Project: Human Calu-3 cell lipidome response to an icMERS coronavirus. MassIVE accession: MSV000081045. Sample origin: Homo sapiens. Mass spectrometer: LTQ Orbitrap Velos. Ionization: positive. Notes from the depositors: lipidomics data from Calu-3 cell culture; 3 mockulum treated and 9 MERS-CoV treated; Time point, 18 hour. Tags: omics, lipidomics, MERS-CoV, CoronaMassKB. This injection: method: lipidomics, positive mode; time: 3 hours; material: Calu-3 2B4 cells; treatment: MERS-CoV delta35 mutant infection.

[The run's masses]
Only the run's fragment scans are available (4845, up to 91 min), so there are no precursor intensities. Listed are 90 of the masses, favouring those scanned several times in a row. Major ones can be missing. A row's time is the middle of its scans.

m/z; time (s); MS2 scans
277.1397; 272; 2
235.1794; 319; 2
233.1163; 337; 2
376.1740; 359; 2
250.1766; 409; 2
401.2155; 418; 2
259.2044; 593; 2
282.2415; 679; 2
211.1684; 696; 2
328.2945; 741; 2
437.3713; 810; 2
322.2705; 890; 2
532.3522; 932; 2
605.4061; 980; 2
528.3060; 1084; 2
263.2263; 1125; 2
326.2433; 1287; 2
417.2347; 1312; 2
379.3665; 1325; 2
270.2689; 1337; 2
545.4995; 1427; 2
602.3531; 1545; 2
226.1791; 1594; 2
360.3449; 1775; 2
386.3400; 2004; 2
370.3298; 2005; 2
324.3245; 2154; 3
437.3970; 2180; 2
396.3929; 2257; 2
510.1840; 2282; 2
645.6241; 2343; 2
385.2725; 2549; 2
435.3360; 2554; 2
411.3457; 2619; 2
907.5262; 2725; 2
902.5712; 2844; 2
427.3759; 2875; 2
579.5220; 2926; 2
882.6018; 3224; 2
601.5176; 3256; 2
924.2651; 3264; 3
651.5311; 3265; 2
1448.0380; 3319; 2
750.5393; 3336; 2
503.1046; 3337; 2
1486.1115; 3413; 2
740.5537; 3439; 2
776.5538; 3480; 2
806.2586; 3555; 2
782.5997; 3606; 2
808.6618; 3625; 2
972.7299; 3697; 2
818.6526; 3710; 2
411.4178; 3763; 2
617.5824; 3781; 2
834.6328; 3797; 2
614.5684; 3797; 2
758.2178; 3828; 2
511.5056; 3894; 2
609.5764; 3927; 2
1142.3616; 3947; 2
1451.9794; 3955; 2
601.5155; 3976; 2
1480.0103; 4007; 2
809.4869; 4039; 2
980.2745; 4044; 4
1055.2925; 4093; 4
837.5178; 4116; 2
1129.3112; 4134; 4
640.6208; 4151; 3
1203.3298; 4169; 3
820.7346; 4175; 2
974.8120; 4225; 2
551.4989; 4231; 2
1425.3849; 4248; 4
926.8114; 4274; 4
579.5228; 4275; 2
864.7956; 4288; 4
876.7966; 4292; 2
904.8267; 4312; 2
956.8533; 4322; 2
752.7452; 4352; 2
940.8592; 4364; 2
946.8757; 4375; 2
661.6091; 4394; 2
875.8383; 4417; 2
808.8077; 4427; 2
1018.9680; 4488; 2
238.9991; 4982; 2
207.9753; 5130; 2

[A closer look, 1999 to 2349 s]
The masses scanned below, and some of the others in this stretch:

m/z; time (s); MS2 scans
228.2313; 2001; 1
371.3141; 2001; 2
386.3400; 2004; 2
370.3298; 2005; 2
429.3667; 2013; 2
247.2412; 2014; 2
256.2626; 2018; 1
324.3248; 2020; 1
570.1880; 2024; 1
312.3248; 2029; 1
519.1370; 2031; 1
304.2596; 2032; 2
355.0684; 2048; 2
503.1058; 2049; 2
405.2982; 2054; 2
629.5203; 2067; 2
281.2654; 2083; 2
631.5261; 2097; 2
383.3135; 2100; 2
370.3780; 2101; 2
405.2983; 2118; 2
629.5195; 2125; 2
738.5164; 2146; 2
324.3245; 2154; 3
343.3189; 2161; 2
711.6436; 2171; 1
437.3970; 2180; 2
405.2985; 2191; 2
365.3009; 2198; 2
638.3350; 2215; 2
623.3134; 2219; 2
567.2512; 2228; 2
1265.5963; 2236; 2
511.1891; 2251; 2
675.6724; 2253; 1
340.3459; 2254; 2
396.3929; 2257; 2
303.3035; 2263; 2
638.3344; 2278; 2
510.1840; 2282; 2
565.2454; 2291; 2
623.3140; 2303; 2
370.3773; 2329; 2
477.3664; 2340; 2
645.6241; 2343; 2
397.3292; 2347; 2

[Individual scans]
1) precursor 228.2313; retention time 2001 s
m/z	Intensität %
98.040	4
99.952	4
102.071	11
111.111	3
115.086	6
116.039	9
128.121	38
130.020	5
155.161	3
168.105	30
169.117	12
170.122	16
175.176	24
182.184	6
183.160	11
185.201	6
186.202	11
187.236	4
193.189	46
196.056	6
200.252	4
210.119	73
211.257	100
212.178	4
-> Best ion formula, uncertain: C14H30NO+. This scan alone may not settle the call. Much of the strong signal is not assigned to this ion.

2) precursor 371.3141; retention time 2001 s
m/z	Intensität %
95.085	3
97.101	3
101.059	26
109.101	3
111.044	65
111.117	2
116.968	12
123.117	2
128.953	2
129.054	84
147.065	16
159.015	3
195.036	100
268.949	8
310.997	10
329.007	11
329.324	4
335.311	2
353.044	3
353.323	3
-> The ion is C22H43O4+. Class: Fatty Acyls.
Assigned peaks: 147.065 C6H11O4+; 129.054 C6H9O3+; 111.044 C6H7O2+; 101.059 C5H9O2+

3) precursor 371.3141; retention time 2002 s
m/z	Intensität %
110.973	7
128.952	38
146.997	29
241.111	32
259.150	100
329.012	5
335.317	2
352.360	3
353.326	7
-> The ion is C22H43O4+. This scan alone may not settle the call. Much of the strong signal is not assigned to this ion.

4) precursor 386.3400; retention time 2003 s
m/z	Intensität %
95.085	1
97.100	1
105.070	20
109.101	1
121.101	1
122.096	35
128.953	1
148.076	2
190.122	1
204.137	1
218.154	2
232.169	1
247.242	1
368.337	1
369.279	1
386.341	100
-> Tentatively the lipid FA 18:1 amide of phenethylamine (C26H43NO, [M+H]+).
Assigned peaks: 386.341 C26H44NO+ (precursor); 218.154 C14H20NO+ (loss of C12H24); 148.076 C9H10NO+; 122.096 C8H12N+; 105.070 C8H9+

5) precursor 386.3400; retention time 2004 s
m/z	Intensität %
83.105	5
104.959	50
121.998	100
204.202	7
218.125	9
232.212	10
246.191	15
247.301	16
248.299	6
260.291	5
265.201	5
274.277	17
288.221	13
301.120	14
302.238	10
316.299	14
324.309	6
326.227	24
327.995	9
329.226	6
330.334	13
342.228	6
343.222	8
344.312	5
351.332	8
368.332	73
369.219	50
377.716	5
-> The ion is C26H44NO+. This scan alone may not settle the call.

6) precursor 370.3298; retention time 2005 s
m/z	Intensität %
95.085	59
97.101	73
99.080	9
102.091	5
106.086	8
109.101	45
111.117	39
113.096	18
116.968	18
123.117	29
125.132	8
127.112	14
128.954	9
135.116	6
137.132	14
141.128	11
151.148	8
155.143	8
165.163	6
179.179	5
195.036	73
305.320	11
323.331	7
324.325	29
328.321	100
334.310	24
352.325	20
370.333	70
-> Ion C22H44NO3+, likely [M+H]+ of C22H43NO3; structure open.
Assigned peaks: 370.333 C22H44NO3+ (precursor); 334.310 C22H40NO+ (loss of 2 H2O); 328.321 C20H42NO2+ (loss of C2H2O); 324.325 C21H42NO+ (loss of CH2O2); 179.179 C13H23+ (loss of C9H21NO3); 165.163 C12H21+; 155.143 C10H19O+; 151.148 C11H19+; 141.128 C9H17O+; 137.132 C10H17+; 135.116 C10H15+; 127.112 C8H15O+; 125.132 C9H17+; 123.117 C9H15+; 113.096 C7H13O+; 111.117 C8H15+; 109.101 C8H13+; 106.086 C4H12NO2+; 102.091 C5H12NO+; 99.080 C6H11O+; 97.101 C7H13+; 95.085 C7H11+
Candidates for C22H43NO3 [M+H]+, with the chance of each: 2-acetamidoicosanoic acid, CCCCCCCCCCCCCCCCCCC(NC(C)=O)C(=O)O 19%; not listed 81%

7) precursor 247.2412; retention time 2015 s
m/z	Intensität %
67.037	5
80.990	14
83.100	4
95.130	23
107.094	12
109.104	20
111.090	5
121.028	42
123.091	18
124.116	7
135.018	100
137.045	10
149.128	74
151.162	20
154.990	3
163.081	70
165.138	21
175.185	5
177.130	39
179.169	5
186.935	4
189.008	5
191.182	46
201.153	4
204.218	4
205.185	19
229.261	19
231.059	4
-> The ion is C18H31+. This scan alone may not settle the call. Much of the strong signal is not assigned to this ion.

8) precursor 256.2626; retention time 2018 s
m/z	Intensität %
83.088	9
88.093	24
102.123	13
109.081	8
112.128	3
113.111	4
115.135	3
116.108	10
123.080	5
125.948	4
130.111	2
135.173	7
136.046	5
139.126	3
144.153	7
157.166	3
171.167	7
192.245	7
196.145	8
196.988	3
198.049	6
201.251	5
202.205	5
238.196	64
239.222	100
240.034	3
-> Best ion formula, uncertain: C16H34NO+. May be an in-source fragment.

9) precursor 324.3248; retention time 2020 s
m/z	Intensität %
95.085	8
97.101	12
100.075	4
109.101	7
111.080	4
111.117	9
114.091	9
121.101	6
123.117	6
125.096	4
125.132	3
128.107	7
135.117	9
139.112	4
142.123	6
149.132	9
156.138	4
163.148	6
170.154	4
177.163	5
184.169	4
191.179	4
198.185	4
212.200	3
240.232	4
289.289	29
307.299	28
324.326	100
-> Ion C21H42NO+, likely [M+H]+ of C21H41NO; structure open. Class: Fatty Acyls.
Assigned peaks: 324.326 C21H42NO+ (precursor); 307.299 C21H39O+ (loss of NH3); 289.289 C21H37+ (loss of H2O + NH3); 240.232 C15H30NO+ (loss of C6H12); 212.200 C13H26NO+ (loss of C8H16); 198.185 C12H24NO+ (loss of C9H18); 184.169 C11H22NO+ (loss of C10H20); 177.163 C13H21+; 170.154 C10H20NO+ (loss of C11H22); 163.148 C12H19+; 156.138 C9H18NO+ (loss of C12H24); 149.132 C11H17+; 142.123 C8H16NO+ (loss of C13H26); 139.112 C9H15O+ (loss of C12H27N); 135.117 C10H15+; 128.107 C7H14NO+ (loss of C14H28); 125.132 C9H17+ (loss of C12H25NO); 125.096 C8H13O+ (loss of C13H29N); 123.117 C9H15+; 121.101 C9H13+; 114.091 C6H12NO+; 111.117 C8H15+; 111.080 C7H11O+; 109.101 C8H13+; 100.075 C5H10NO+; 97.101 C7H13+; 95.085 C7H11+

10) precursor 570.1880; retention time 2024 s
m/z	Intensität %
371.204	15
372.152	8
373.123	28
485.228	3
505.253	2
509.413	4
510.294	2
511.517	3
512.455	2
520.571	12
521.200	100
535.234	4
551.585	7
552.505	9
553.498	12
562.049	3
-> Best ion formula, uncertain: C28H32N3O8S+.

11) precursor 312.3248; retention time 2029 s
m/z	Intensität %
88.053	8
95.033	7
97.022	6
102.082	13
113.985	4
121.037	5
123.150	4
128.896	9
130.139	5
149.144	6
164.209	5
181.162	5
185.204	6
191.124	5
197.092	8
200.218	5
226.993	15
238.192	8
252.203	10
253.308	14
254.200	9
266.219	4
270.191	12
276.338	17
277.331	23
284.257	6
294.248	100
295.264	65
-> The ion is C20H42NO+. This scan alone may not settle the call.

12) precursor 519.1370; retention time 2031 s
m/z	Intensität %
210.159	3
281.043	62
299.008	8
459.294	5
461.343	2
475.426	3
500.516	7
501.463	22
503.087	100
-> Likely siloxane background ion. This scan alone may not settle the call.

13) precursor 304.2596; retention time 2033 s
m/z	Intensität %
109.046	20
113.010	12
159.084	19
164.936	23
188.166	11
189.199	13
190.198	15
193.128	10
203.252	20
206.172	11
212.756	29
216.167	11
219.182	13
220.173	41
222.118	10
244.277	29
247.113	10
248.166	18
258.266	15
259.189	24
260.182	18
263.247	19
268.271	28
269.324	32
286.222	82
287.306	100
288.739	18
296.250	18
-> The ion is C18H35NNaO+. Another ion of the same compound would help confirm this. Much of the strong signal is not assigned to this ion.

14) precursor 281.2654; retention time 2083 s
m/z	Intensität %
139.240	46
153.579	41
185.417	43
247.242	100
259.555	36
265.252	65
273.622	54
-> Best ion formula, uncertain: C18H34NO+. What was isolated is the M+1 isotope of that ion.

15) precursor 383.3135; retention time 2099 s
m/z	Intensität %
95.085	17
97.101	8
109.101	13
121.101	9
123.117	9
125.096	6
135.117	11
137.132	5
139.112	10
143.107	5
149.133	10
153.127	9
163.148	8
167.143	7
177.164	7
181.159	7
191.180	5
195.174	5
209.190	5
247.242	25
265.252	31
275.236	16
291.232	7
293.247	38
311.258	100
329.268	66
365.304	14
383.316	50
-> The ion is C23H43O4+.
Assigned peaks: 383.316 C23H43O4+ (precursor); 365.304 C23H41O3+ (loss of H2O); 329.268 C19H37O4+ (loss of C4H6); 311.258 C19H35O3+ (loss of C4H8O); 293.247 C19H33O2+ (loss of C4H10O2); 265.252 C18H33O+ (loss of C5H10O3); 247.242 C18H31+ (loss of C5H12O4); 209.190 C14H25O+ (loss of C9H18O3); 195.174 C13H23O+ (loss of C10H20O3); 191.180 C14H23+ (loss of C9H20O4); 181.159 C12H21O+; 177.164 C13H21+; 167.143 C11H19O+; 163.148 C12H19+; 153.127 C10H17O+; 149.133 C11H17+; 143.107 C8H15O2+; 139.112 C9H15O+; 137.132 C10H17+; 135.117 C10H15+; 125.096 C8H13O+; 123.117 C9H15+; 121.101 C9H13+; 109.101 C8H13+; 97.101 C7H13+; 95.085 C7H11+

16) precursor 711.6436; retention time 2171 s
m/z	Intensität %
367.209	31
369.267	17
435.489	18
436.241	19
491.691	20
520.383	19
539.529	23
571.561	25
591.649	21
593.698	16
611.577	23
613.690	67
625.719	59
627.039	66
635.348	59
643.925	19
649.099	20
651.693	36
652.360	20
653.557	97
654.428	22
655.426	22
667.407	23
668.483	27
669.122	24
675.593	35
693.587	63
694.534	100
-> Best ion formula, uncertain: C42H88NaO6+. Another ion of the same compound would help confirm this. Much of the strong signal is not assigned to this ion.

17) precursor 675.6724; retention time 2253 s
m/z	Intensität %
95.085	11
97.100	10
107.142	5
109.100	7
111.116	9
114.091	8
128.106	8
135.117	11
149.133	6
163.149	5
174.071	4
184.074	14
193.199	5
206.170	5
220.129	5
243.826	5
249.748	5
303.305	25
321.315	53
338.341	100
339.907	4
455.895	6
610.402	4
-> The ion is C44H87N2O2+.
Assigned peaks: 338.341 C22H44NO+; 321.315 C22H41O+; 303.305 C22H39+; 163.149 C12H19+; 149.133 C11H17+; 135.117 C10H15+; 128.106 C7H14NO+; 114.091 C6H12NO+; 111.116 C8H15+; 109.100 C8H13+; 97.100 C7H13+; 95.085 C7H11+

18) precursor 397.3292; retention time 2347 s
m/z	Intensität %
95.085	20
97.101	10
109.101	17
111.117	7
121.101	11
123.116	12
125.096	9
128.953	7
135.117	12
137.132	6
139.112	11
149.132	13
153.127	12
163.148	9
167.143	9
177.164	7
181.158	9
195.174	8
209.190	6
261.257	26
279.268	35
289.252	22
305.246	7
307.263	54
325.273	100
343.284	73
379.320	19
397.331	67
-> The ion is C24H45O4+.
Assigned peaks: 397.331 C24H45O4+ (precursor); 379.320 C24H43O3+ (loss of H2O); 343.284 C20H39O4+ (loss of C4H6); 325.273 C20H37O3+ (loss of C4H8O); 307.263 C20H35O2+ (loss of C4H10O2); 279.268 C19H35O+ (loss of C5H10O3); 261.257 C19H33+ (loss of C5H12O4); 209.190 C14H25O+ (loss of C10H20O3); 195.174 C13H23O+; 181.158 C12H21O+; 177.164 C13H21+; 167.143 C11H19O+; 163.148 C12H19+; 153.127 C10H17O+; 149.132 C11H17+; 139.112 C9H15O+; 137.132 C10H17+; 135.117 C10H15+; 125.096 C8H13O+; 123.116 C9H15+; 121.101 C9H13+; 111.117 C8H15+; 109.101 C8H13+; 97.101 C7H13+; 95.085 C7H11+
Candidates for C24H44O4 [M+H]+, with the chance of each: 1,6-dioxacyclohexacosane-7,26-dione, O=C1CCCCCCCCCCCCCCCCCCC(=O)OCCCCO1 11%; not listed 89%

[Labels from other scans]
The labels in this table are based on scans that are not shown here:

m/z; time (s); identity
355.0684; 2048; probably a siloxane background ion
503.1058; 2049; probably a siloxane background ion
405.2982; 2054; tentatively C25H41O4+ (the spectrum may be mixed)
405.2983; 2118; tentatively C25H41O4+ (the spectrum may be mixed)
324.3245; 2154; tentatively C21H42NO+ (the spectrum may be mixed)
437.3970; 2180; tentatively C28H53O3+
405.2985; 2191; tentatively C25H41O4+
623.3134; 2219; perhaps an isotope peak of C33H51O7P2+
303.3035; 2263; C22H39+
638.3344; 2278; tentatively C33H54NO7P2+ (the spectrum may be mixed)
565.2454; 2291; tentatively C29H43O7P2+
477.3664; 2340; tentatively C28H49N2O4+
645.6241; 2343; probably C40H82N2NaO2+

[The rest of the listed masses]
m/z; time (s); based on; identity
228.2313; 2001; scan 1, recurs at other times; tentatively C14H30NO+ (the spectrum may be mixed) (perhaps background, or a peak's tail)
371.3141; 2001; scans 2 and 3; C22H43O4+
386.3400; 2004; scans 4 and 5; tentatively FA 18:1 amide of phenethylamine, C26H43NO [M+H]+
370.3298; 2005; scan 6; probably C22H43NO3 [M+H]+
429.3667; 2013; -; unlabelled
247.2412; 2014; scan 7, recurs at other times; probably C18H31+ (the spectrum may be mixed) (perhaps background, or a peak's tail)
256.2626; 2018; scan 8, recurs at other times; tentatively C16H34NO+ (perhaps background, or a peak's tail)
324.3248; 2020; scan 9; probably C21H41NO [M+H]+
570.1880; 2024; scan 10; tentatively C28H32N3O8S+
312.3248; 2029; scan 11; probably C20H42NO+
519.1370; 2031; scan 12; probably a siloxane background ion
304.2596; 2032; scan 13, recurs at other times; probably C18H35NNaO+ (the spectrum may be mixed) (perhaps background, or a peak's tail)
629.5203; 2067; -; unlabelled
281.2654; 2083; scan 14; perhaps an isotope peak of C18H34NO+
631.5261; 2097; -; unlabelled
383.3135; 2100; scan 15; C23H43O4+
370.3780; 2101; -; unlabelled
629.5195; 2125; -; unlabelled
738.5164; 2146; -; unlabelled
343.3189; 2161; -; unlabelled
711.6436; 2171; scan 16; tentatively C42H88NaO6+ (the spectrum may be mixed)
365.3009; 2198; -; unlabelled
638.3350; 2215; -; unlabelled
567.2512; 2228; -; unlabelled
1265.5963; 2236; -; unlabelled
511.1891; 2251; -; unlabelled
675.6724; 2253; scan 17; C44H87N2O2+
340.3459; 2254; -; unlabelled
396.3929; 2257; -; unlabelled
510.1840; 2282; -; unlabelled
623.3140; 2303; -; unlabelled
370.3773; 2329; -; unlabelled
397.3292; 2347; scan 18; C24H45O4+